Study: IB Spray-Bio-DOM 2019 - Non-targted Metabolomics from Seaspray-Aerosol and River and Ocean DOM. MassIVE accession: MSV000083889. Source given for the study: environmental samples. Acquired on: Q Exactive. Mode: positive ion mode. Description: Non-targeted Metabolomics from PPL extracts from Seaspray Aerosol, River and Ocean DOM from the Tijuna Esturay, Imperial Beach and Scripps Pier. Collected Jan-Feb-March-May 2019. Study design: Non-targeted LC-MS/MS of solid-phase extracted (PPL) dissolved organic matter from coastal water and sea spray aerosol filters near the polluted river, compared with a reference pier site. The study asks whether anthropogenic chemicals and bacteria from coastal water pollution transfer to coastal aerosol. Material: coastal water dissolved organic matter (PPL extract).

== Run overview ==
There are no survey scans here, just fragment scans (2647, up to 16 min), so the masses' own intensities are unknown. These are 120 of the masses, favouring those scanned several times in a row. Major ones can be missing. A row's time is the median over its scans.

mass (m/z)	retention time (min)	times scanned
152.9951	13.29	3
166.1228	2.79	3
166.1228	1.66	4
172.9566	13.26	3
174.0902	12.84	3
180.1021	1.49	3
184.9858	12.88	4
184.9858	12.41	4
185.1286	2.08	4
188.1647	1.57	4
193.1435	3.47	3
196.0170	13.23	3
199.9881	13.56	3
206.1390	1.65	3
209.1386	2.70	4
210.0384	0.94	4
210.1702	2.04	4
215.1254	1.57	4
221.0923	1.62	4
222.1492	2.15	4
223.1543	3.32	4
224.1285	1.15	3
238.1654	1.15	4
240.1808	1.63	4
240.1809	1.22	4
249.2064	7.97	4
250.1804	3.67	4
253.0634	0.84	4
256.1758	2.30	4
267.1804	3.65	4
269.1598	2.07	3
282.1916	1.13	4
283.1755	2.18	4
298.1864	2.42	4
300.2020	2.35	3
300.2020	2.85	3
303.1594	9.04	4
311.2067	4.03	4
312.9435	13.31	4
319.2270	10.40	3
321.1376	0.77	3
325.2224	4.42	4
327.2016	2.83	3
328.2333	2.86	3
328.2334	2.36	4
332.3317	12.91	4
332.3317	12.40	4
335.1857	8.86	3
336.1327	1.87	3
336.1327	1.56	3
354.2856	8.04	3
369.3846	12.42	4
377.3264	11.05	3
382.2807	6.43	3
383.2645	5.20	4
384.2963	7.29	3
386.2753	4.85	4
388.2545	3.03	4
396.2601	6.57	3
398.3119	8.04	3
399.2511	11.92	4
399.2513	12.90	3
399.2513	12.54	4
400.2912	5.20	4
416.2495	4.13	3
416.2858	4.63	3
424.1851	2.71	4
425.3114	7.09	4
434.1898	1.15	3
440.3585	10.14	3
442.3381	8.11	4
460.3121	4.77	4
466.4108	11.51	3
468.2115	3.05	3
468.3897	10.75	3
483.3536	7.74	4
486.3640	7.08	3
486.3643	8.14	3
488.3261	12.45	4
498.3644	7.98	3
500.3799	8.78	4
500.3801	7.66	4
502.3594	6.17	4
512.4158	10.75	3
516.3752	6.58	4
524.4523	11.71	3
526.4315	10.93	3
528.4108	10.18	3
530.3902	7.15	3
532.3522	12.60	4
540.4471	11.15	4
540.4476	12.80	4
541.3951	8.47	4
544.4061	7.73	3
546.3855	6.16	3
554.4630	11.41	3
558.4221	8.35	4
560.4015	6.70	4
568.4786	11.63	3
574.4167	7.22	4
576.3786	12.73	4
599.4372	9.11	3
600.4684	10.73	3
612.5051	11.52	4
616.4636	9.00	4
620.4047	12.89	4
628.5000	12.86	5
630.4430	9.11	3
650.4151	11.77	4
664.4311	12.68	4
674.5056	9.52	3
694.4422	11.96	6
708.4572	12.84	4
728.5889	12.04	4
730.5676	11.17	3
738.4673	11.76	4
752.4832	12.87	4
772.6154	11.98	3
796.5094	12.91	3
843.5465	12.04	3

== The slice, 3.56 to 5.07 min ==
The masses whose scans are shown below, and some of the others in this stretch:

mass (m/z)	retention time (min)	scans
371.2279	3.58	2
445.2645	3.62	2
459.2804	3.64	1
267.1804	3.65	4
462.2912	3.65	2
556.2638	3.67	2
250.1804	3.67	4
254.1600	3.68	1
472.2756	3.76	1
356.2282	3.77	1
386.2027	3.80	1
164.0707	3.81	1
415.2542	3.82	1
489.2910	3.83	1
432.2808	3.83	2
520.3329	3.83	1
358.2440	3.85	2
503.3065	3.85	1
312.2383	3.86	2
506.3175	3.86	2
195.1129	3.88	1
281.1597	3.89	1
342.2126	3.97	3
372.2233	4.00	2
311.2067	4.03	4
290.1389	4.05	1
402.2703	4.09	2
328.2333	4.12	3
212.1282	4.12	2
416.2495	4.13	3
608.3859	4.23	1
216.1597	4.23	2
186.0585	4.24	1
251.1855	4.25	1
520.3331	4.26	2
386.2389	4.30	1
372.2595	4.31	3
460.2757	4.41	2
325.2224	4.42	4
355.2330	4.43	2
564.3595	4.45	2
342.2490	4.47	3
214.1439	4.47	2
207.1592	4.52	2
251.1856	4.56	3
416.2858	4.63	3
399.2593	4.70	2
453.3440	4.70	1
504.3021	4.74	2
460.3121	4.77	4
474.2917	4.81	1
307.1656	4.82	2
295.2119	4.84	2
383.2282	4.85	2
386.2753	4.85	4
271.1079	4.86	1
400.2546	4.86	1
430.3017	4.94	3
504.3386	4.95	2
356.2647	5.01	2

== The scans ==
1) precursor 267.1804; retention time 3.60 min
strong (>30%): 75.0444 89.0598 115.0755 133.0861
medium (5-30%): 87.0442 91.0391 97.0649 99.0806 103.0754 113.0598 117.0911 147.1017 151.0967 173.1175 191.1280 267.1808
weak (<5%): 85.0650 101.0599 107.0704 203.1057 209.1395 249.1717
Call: Ion C12H27O6+, likely [M+H]+ of C12H26O6; structure open. Confidence 0.99.
Fragment ions:
- m/z 267.1808 C12H27O6+ (precursor)
- m/z 191.1280 C9H19O4+
- m/z 173.1175 C9H17O3+
- m/z 151.0967 C6H15O4+
- m/z 147.1017 C7H15O3+
- m/z 117.0911 C6H13O2+
- m/z 115.0755 C6H11O2+
- m/z 113.0598 C6H9O2+
- m/z 103.0754 C5H11O2+
- m/z 99.0806 C6H11O+
- m/z 97.0649 C6H9O+
- m/z 91.0391 C3H7O3+
- m/z 89.0598 C4H9O2+
- m/z 87.0442 C4H7O2+
- m/z 85.0650 C5H9O+
- m/z 75.0444 C3H7O2+

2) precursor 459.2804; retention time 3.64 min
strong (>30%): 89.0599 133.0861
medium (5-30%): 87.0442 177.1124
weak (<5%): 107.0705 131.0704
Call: The ion is C20H43O11+. Confidence 0.99. Class: Organooxygen compounds.
Fragment ions:
- m/z 177.1124 C8H17O4+
- m/z 89.0599 C4H9O2+
- m/z 87.0442 C4H7O2+

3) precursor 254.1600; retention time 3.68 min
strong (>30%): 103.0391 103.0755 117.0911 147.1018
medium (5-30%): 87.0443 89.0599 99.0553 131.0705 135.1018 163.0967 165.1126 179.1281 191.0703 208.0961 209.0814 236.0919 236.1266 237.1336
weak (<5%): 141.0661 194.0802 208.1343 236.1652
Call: Ion C10H24NO6+, likely [M+NH4]+ of C10H20O6; structure open. Confidence 0.97. Class: Carboxylic acids and derivatives.
Fragment ions:
- m/z 237.1336 C10H21O6+
- m/z 179.1281 C8H19O4+
- m/z 165.1126 C7H17O4+
- m/z 163.0967 C7H15O4+
- m/z 147.1018 C7H15O3+
- m/z 135.1018 C6H15O3+
- m/z 131.0705 C6H11O3+
- m/z 117.0911 C6H13O2+
- m/z 103.0755 C5H11O2+
- m/z 103.0391 C4H7O3+
- m/z 89.0599 C4H9O2+
- m/z 87.0443 C4H7O2+

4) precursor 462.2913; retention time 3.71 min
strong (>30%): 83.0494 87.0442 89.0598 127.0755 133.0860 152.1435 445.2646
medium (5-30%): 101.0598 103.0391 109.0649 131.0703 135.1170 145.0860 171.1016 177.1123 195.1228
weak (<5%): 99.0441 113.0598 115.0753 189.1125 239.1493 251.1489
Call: The ion is C19H44NO11+. Confidence 0.98.
Fragment ions:
- m/z 445.2646 C19H41O11+
- m/z 251.1489 C11H23O6+
- m/z 239.1493 C10H23O6+
- m/z 195.1228 C8H19O5+
- m/z 189.1125 C9H17O4+
- m/z 177.1123 C8H17O4+
- m/z 171.1016 C9H15O3+
- m/z 152.1435 C10H18N+
- m/z 145.0860 C7H13O3+
- m/z 135.1170 C10H15+
- m/z 131.0703 C6H11O3+
- m/z 127.0755 C7H11O2+
- m/z 115.0753 C6H11O2+
- m/z 113.0598 C6H9O2+
- m/z 109.0649 C7H9O+
- m/z 103.0391 C4H7O3+
- m/z 101.0598 C5H9O2+
- m/z 99.0441 C5H7O2+
- m/z 89.0598 C4H9O2+
- m/z 87.0442 C4H7O2+
- m/z 83.0494 C5H7O+

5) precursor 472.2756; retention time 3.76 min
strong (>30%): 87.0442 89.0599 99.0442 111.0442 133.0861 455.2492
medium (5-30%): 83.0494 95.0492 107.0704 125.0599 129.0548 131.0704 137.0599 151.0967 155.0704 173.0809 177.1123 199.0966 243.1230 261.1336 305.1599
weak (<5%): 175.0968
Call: Ion C20H42NO11+, likely [M+NH4]+ of C20H38O11; structure open. Confidence 0.95.
Fragment ions:
- m/z 455.2492 C20H39O11+
- m/z 243.1230 C12H19O5+
- m/z 199.0966 C10H15O4+
- m/z 177.1123 C8H17O4+
- m/z 175.0968 C8H15O4+
- m/z 173.0809 C8H13O4+
- m/z 155.0704 C8H11O3+
- m/z 151.0967 C6H15O4+
- m/z 137.0599 C8H9O2+
- m/z 131.0704 C6H11O3+
- m/z 129.0548 C6H9O3+
- m/z 125.0599 C7H9O2+
- m/z 111.0442 C6H7O2+
- m/z 107.0704 C4H11O3+
- m/z 99.0442 C5H7O2+
- m/z 95.0492 C6H7O+
- m/z 89.0599 C4H9O2+
- m/z 87.0442 C4H7O2+
- m/z 83.0494 C5H7O+
Candidates for C20H38O11 [M+NH4]+, with the chance of each:
- OCCOCCOCCOCCOC1COC2C(OCCOCCOCCO)COC12 (in silico), p=12%
- OCCOCCOCCOCCOC=COC=COCCOCCOCCOCCO (in silico), p=3%
- something else, p=85%

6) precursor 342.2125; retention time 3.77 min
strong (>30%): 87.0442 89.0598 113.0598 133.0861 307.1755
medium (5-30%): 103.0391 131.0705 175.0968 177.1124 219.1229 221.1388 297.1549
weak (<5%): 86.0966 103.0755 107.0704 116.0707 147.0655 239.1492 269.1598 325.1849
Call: Ion C14H32NO8+, likely [M+NH4]+ of C14H28O8; structure open. Confidence 0.99. Class: Organooxygen compounds.
Fragment ions:
- m/z 307.1755 C14H27O7+
- m/z 297.1549 C12H25O8+
- m/z 221.1388 C10H21O5+
- m/z 177.1124 C8H17O4+
- m/z 175.0968 C8H15O4+
- m/z 131.0705 C6H11O3+
- m/z 113.0598 C6H9O2+
- m/z 103.0755 C5H11O2+
- m/z 103.0391 C4H7O3+
- m/z 89.0598 C4H9O2+
- m/z 87.0442 C4H7O2+

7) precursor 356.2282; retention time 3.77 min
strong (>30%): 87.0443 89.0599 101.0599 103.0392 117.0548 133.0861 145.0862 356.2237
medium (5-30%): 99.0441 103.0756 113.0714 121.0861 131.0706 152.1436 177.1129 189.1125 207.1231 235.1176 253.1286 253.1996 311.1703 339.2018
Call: The ion is C15H34NO8+. Confidence 0.99.
Fragment ions:
- m/z 339.2018 C15H31O8+
- m/z 311.1703 C13H27O8+
- m/z 253.1286 C10H21O7+
- m/z 207.1231 C9H19O5+
- m/z 189.1125 C9H17O4+
- m/z 177.1129 C8H17O4+
- m/z 152.1436 C10H18N+
- m/z 145.0862 C7H13O3+
- m/z 131.0706 C6H11O3+
- m/z 121.0861 C5H13O3+
- m/z 117.0548 C5H9O3+
- m/z 103.0756 C5H11O2+
- m/z 103.0392 C4H7O3+
- m/z 101.0599 C5H9O2+
- m/z 99.0441 C5H7O2+
- m/z 89.0599 C4H9O2+
- m/z 87.0443 C4H7O2+

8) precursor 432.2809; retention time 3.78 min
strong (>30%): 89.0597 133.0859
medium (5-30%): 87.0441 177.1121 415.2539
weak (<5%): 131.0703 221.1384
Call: Likely Nonaethylene glycol, OCCOCCOCCOCCOCCOCCOCCOCCOCCO (C18H38O10, [M+NH4]+). Confidence 0.72. Class: Organooxygen compounds.
Fragment ions:
- m/z 415.2539 C18H39O10+
- m/z 177.1121 C8H17O4+ from *CCOCCOCCOCCO
- m/z 89.0597 C4H9O2+ from *CCOCCO
- m/z 87.0441 C4H7O2+
Candidates for C18H38O10 [M+NH4]+, with the chance of each:
- Nonaethylene glycol, OCCOCCOCCOCCOCCOCCOCCOCCOCCO, p=72%
- something else, p=28%

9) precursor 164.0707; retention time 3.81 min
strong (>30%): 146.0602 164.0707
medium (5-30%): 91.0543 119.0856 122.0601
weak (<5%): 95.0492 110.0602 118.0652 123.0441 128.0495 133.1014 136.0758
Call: Ion C9H10NO2+, likely [M+H]+ of C9H9NO2; structure open. Confidence 0.94.
Fragment ions:
- m/z 164.0707 C9H10NO2+ (precursor)
- m/z 146.0602 C9H8NO+
- m/z 136.0758 C8H10NO+
- m/z 128.0495 C9H6N+
- m/z 123.0441 C7H7O2+
- m/z 122.0601 C7H8NO+
- m/z 118.0652 C8H8N+
- m/z 110.0602 C6H8NO+
- m/z 91.0543 C7H7+
Candidates for C9H9NO2 [M+H]+, with the chance of each:
- O=C1CCc2cc(O)ccc2N1, p=30%
- 5-hydroxy-3,4-dihydro-2(1h)-quinolinone, O=C1CCc2c(O)cccc2N1, p=17%
- 7-Hydroxy-3,4-dihydrocarbostyril, O=C1CCc2ccc(O)cc2N1, p=17%
- O=C1CCc2cccc(O)c2N1, p=4%
- something else, p=32%

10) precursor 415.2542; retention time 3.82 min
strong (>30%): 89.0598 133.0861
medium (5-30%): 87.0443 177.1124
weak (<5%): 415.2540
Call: Comes out with scan 8, and together they fit one molecule, C18H38O10, as [M+NH4]+ there and [M+H]+ here. Formula C18H38O10, ion [M+H]+. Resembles Nonaethylene glycol (O(CCOCCOCCOCCO)CCOCCOCCOCCOCCO) but not peak for peak; possibly an isomer. Class: Organic oxygen compounds / Organooxygen compounds.
Fragment ions:
- m/z 415.2540 C18H39O10+ (precursor)
- m/z 177.1124 C8H17O4+
- m/z 89.0598 C4H9O2+
- m/z 87.0443 C4H7O2+

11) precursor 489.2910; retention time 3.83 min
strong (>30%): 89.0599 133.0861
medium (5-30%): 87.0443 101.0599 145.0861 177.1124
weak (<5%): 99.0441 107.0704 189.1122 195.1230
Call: The ion is C21H45O12+. Confidence 0.97.
Fragment ions:
- m/z 177.1124 C8H17O4+
- m/z 145.0861 C7H13O3+
- m/z 101.0599 C5H9O2+
- m/z 89.0599 C4H9O2+
- m/z 87.0443 C4H7O2+

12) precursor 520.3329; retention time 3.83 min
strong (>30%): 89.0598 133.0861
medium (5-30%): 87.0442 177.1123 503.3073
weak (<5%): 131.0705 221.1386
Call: undecaethylene glycol, C22H46O12, [M+NH4]+, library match (level 2). SMILES O(CCOCCOCCOCCOCCO)CCOCCOCCOCCOCCOCCO. (Organooxygen compounds).
Fragment ions:
- m/z 503.3073 C22H47O12+
- m/z 221.1386 C10H21O5+ from *CCOCCOCCOCCOCCO
- m/z 177.1123 C8H17O4+ from *CCOCCOCCOCCO
- m/z 131.0705 C6H11O3+
- m/z 89.0598 C4H9O2+ from *CCOCCO
- m/z 87.0442 C4H7O2+

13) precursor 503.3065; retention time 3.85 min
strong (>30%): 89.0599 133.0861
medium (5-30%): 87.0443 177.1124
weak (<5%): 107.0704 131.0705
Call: Elutes with scan 12, and together they fit one molecule, C22H46O12, as [M+NH4]+ there and [M+H]+ here. [M+H]+, C22H46O12, OCCOCCOCCOCCOCCOCCOCCOCCOCCOCCOCCO, undecaethylene glycol [level 2]. (Organic oxygen compounds > Organooxygen compounds).
Fragment ions:
- m/z 177.1124 C8H17O4+ from *CCOCCOCCOCCO
- m/z 131.0705 C6H11O3+
- m/z 107.0704 C4H11O3+ from *OCCOCCO
- m/z 89.0599 C4H9O2+ from *CCOCCO
- m/z 87.0443 C4H7O2+

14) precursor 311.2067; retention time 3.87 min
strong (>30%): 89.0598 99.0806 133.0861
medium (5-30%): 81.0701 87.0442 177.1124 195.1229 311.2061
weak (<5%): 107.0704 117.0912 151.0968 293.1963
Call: Ion C14H31O7+, likely [M+H]+ of C14H30O7; structure open. Confidence 0.99. Class: Organooxygen compounds.
Fragment ions:
- m/z 311.2061 C14H31O7+ (precursor)
- m/z 195.1229 C8H19O5+
- m/z 177.1124 C8H17O4+
- m/z 107.0704 C4H11O3+
- m/z 99.0806 C6H11O+
- m/z 89.0598 C4H9O2+
- m/z 87.0442 C4H7O2+
- m/z 81.0701 C6H9+
Candidates for C14H30O7 [M+H]+, with the chance of each:
- CCC(CO)(CO)COCCOCCOCCOCCO, p=49%
- something else, p=51%

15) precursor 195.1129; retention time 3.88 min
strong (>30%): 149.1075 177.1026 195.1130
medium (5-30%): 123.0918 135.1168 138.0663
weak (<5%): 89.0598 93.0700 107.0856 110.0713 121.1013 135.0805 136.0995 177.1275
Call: The ion is C10H15N2O2+. Confidence 0.97.
Fragment ions:
- m/z 195.1130 C10H15N2O2+ (precursor)
- m/z 177.1026 C10H13N2O+
- m/z 149.1075 C9H13N2+
- m/z 123.0918 C7H11N2+
- m/z 107.0856 C8H11+

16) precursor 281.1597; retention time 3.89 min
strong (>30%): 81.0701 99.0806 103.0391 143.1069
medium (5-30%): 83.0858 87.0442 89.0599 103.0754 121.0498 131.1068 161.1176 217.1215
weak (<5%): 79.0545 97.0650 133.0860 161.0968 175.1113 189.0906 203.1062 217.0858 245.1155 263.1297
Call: Ion C12H25O7+, likely [M+H]+ of C12H24O7; structure open. Confidence 0.92.
Fragment ions:
- m/z 161.1176 C8H17O3+
- m/z 143.1069 C8H15O2+
- m/z 131.1068 C7H15O2+
- m/z 121.0498 C4H9O4+
- m/z 103.0754 C5H11O2+
- m/z 103.0391 C4H7O3+
- m/z 99.0806 C6H11O+
- m/z 97.0650 C6H9O+
- m/z 89.0599 C4H9O2+
- m/z 87.0442 C4H7O2+
- m/z 83.0858 C6H11+
- m/z 81.0701 C6H9+

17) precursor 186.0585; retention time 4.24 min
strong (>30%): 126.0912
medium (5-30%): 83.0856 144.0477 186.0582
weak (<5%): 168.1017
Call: Ion C8H12NO2S+, likely [M+H]+ of C8H11NO2S; structure open. Confidence 0.75.
Fragment ions:
- m/z 186.0582 C8H12NO2S+ (precursor)
- m/z 144.0477 C6H10NOS+
- m/z 126.0912 C7H12NO+
- m/z 83.0856 C6H11+
Candidates for C8H11NO2S [M+H]+, with the chance of each:
- CC(=O)OCCc1scnc1C, p=17%
- something else, p=83%

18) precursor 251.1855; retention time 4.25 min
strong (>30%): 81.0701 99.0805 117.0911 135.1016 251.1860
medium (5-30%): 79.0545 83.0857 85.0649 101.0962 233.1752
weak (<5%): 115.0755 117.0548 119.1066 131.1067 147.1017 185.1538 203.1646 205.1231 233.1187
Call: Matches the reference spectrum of 2,2'-(Oxydimethanediyl)bis(2-ethylpropane-1,3-diol). Formula C12H26O5, ion [M+H]+, structure CCC(CO)(CO)COCC(CC)(CO)CO.
Fragment ions:
- m/z 251.1860 C12H27O5+ (precursor)
- m/z 233.1752 C12H25O4+
- m/z 203.1646 C11H23O3+
- m/z 185.1538 C11H21O2+
- m/z 147.1017 C7H15O3+ from *COCC(CC)(CO)CO
- m/z 135.1016 C6H15O3+ from *OCC(CC)(CO)CO
- m/z 131.1067 C7H15O2+
- m/z 119.1066 C6H15O2+ from *CC(CC)(CO)CO
- m/z 117.0911 C6H13O2+ from *CC(CC)(CO)CO
- m/z 115.0755 C6H11O2+
- m/z 101.0962 C6H13O+
- m/z 99.0805 C6H11O+
- m/z 85.0649 C5H9O+
- m/z 83.0857 C6H11+
- m/z 81.0701 C6H9+
- m/z 79.0545 C6H7+

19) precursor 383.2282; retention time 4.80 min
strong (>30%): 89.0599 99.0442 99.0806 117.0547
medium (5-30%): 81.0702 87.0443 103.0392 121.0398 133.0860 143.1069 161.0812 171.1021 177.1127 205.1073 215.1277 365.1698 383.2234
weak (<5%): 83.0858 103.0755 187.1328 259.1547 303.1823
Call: Ion C17H35O9+, likely [M+H]+ of C17H34O9; structure open. Confidence 0.83.
Fragment ions:
- m/z 383.2234 C17H35O9+ (precursor)
- m/z 205.1073 C9H17O5+
- m/z 177.1127 C8H17O4+
- m/z 171.1021 C9H15O3+
- m/z 161.0812 C7H13O4+
- m/z 143.1069 C8H15O2+
- m/z 117.0547 C5H9O3+
- m/z 103.0755 C5H11O2+
- m/z 103.0392 C4H7O3+
- m/z 99.0806 C6H11O+
- m/z 99.0442 C5H7O2+
- m/z 89.0599 C4H9O2+
- m/z 87.0443 C4H7O2+
- m/z 81.0702 C6H9+

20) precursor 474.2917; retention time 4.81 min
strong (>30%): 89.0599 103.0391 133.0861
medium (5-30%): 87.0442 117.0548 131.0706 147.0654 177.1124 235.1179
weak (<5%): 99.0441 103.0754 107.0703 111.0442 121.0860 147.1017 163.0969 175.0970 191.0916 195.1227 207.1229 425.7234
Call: Ion C20H44NO11+, likely [M+NH4]+ of C20H40O11; structure open. Confidence 0.96.
Fragment ions:
- m/z 235.1179 C10H19O6+
- m/z 177.1124 C8H17O4+
- m/z 147.0654 C6H11O4+
- m/z 131.0706 C6H11O3+
- m/z 117.0548 C5H9O3+
- m/z 103.0754 C5H11O2+
- m/z 103.0391 C4H7O3+
- m/z 89.0599 C4H9O2+
- m/z 87.0442 C4H7O2+
Candidates for C20H40O11 [M+NH4]+, with the chance of each:
- CCOC(=O)COCCOCCOCCOCCOCCOCCOCCOCCO (in silico), p=19%
- something else, p=81%

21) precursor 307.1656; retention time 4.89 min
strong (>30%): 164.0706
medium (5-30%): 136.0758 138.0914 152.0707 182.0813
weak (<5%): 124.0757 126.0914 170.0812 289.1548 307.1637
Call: The ion is C16H23N2O4+. Confidence 0.99.
Fragment ions:
- m/z 307.1637 C16H23N2O4+ (precursor)
- m/z 182.0813 C9H12NO3+
- m/z 164.0706 C9H10NO2+
- m/z 152.0707 C8H10NO2+
- m/z 138.0914 C8H12NO+
- m/z 136.0758 C8H10NO+

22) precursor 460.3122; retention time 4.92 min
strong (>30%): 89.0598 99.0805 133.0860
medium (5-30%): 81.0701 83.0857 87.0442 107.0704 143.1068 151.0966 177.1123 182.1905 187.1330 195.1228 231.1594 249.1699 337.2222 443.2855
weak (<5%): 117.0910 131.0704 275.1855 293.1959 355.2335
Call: Ion C20H46NO10+, likely [M+NH4]+ of C20H42O10; structure open. Confidence 1.00. Class: Organooxygen compounds.
Fragment ions:
- m/z 443.2855 C20H43O10+
- m/z 249.1699 C12H25O5+
- m/z 231.1594 C12H23O4+
- m/z 195.1228 C8H19O5+
- m/z 187.1330 C10H19O3+
- m/z 182.1905 C12H24N+
- m/z 177.1123 C8H17O4+
- m/z 151.0966 C6H15O4+
- m/z 143.1068 C8H15O2+
- m/z 107.0704 C4H11O3+
- m/z 99.0805 C6H11O+
- m/z 89.0598 C4H9O2+
- m/z 87.0442 C4H7O2+
- m/z 83.0857 C6H11+
- m/z 81.0701 C6H9+

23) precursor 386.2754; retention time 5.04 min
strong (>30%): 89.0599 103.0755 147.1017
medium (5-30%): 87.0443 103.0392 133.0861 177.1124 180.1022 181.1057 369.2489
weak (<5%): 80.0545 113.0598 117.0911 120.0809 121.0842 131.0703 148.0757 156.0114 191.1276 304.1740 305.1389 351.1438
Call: Ion C17H40NO8+, likely [M+NH4]+ of C17H36O8; structure open. Confidence 0.90. Class: Organooxygen compounds.
Fragment ions:
- m/z 369.2489 C17H37O8+
- m/z 180.1022 C10H14NO2+
- m/z 177.1124 C8H17O4+
- m/z 147.1017 C7H15O3+
- m/z 103.0755 C5H11O2+
- m/z 103.0392 C4H7O3+
- m/z 89.0599 C4H9O2+
- m/z 87.0443 C4H7O2+
Candidates for C17H36O8 [M+NH4]+, with the chance of each:
- 1,3-bis[2-[2-(2-methoxyethoxy)ethoxy]ethoxy]propane, COCCOCCOCCOCCCOCCOCCOCCOC, p=7%
- CCOCCOCCOCCOCCOCCOCCOCCOC, p=7%
- something else, p=86%

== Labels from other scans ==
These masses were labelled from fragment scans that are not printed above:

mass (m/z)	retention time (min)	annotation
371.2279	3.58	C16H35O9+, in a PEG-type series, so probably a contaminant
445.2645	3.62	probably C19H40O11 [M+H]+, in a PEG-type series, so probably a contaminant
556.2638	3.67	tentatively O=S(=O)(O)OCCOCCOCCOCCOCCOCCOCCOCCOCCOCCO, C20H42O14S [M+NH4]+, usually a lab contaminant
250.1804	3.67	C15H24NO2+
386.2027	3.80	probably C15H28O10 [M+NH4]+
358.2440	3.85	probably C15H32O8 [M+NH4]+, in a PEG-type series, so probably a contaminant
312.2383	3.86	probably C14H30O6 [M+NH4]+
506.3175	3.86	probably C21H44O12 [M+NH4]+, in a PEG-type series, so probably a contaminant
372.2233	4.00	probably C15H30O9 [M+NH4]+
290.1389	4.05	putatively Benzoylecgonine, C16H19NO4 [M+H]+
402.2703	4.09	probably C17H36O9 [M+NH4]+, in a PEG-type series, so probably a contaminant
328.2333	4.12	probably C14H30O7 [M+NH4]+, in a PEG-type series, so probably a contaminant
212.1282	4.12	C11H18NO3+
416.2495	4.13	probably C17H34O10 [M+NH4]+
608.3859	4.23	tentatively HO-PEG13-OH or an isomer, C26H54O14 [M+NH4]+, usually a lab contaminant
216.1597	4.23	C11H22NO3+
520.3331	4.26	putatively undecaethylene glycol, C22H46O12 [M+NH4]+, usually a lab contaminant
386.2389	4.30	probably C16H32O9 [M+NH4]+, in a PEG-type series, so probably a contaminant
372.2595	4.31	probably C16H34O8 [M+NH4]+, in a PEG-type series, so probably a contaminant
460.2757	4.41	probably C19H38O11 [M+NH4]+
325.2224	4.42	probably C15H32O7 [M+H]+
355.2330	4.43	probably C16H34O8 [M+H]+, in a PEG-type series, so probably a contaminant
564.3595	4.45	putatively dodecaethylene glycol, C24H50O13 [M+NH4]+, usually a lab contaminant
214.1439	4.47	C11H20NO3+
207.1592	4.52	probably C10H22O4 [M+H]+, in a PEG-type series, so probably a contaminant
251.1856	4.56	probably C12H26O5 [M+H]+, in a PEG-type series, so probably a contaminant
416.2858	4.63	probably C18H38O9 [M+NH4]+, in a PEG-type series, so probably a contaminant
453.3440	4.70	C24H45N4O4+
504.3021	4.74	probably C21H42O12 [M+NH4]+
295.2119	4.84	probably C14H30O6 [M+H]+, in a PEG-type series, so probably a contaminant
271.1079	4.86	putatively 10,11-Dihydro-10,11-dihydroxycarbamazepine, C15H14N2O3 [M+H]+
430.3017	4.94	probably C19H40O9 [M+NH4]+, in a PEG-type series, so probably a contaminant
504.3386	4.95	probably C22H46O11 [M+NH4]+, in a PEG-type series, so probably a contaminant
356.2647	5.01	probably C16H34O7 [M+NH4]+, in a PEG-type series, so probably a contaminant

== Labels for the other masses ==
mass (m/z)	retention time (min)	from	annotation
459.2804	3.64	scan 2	C20H43O11+, in a PEG-type series, so probably a contaminant
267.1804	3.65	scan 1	probably C12H26O6 [M+H]+, in a PEG-type series, so probably a contaminant
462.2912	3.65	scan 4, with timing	probably [M+NH4]+ of the molecule that gives 445.2645 (C19H40O11), in a PEG-type series, so probably a contaminant
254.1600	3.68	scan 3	probably C10H20O6 [M+NH4]+
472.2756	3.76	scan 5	probably C20H38O11 [M+NH4]+, in a PEG-type series, so probably a contaminant
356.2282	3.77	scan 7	C15H34NO8+
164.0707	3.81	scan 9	probably C9H9NO2 [M+H]+
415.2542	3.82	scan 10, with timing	probably [M+H]+ of the molecule that gives 432.2808 (likely Nonaethylene glycol), usually a lab contaminant
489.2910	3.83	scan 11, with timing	probably [M+H]+ of the molecule that gives 506.3175 (C21H44O12), in a PEG-type series, so probably a contaminant
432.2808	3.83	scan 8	likely Nonaethylene glycol, C18H38O10 [M+NH4]+, usually a lab contaminant
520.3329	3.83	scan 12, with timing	probably [M+NH4]+ of the molecule that gives 503.3065 (putatively undecaethylene glycol), usually a lab contaminant
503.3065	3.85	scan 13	putatively undecaethylene glycol, C22H46O12 [M+H]+, usually a lab contaminant
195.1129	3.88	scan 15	C10H15N2O2+
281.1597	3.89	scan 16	probably C12H24O7 [M+H]+
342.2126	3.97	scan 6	probably C14H28O8 [M+NH4]+
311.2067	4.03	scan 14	probably C14H30O7 [M+H]+, in a PEG-type series, so probably a contaminant
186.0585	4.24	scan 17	probably C8H11NO2S [M+H]+
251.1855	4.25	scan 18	putatively 2,2'-(Oxydimethanediyl)bis(2-ethylpropane-1,3-diol), C12H26O5 [M+H]+, usually a lab contaminant
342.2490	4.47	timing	probably [M+NH4]+ of the molecule that gives 325.2224 (C15H32O7)
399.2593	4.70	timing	probably [M+H]+ of the molecule that gives 416.2858 (C18H38O9), in a PEG-type series, so probably a contaminant
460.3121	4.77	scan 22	probably C20H42O10 [M+NH4]+, in a PEG-type series, so probably a contaminant
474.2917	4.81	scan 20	probably C20H40O11 [M+NH4]+, in a PEG-type series, so probably a contaminant
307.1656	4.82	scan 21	C16H23N2O4+
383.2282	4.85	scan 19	probably C17H34O9 [M+H]+
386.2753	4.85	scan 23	probably C17H36O8 [M+NH4]+, in a PEG-type series, so probably a contaminant
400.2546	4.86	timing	probably [M+NH4]+ of the molecule that gives 383.2282 (C17H34O9)

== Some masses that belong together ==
- At 3.62 min, 2 masses probably come from one molecule, C19H40O11, in a PEG-type series, so probably a contaminant: 445.2645 [M+H]+ and 462.2912 [M+NH4]+.
- At 3.83 min, 2 masses probably come from one molecule, likely Nonaethylene glycol (C18H38O10), usually a lab contaminant: 432.2808 [M+NH4]+ and 415.2542 [M+H]+.
- At 3.85 min, 2 masses probably come from one molecule, putatively undecaethylene glycol (C22H46O12), usually a lab contaminant: 503.3065 [M+H]+ and 520.3329 [M+NH4]+.
- At 3.86 min, 2 masses probably come from one molecule, C21H44O12, in a PEG-type series, so probably a contaminant: 506.3175 [M+NH4]+ and 489.2910 [M+H]+.
- At 4.42 min, 2 masses probably come from one molecule, C15H32O7: 325.2224 [M+H]+ and 342.2490 [M+NH4]+.
- At 4.63 min, 2 masses probably come from one molecule, C18H38O9, in a PEG-type series, so probably a contaminant: 416.2858 [M+NH4]+ and 399.2593 [M+H]+.
- At 4.85 min, 2 masses probably come from one molecule, C17H34O9: 383.2282 [M+H]+ and 400.2546 [M+NH4]+.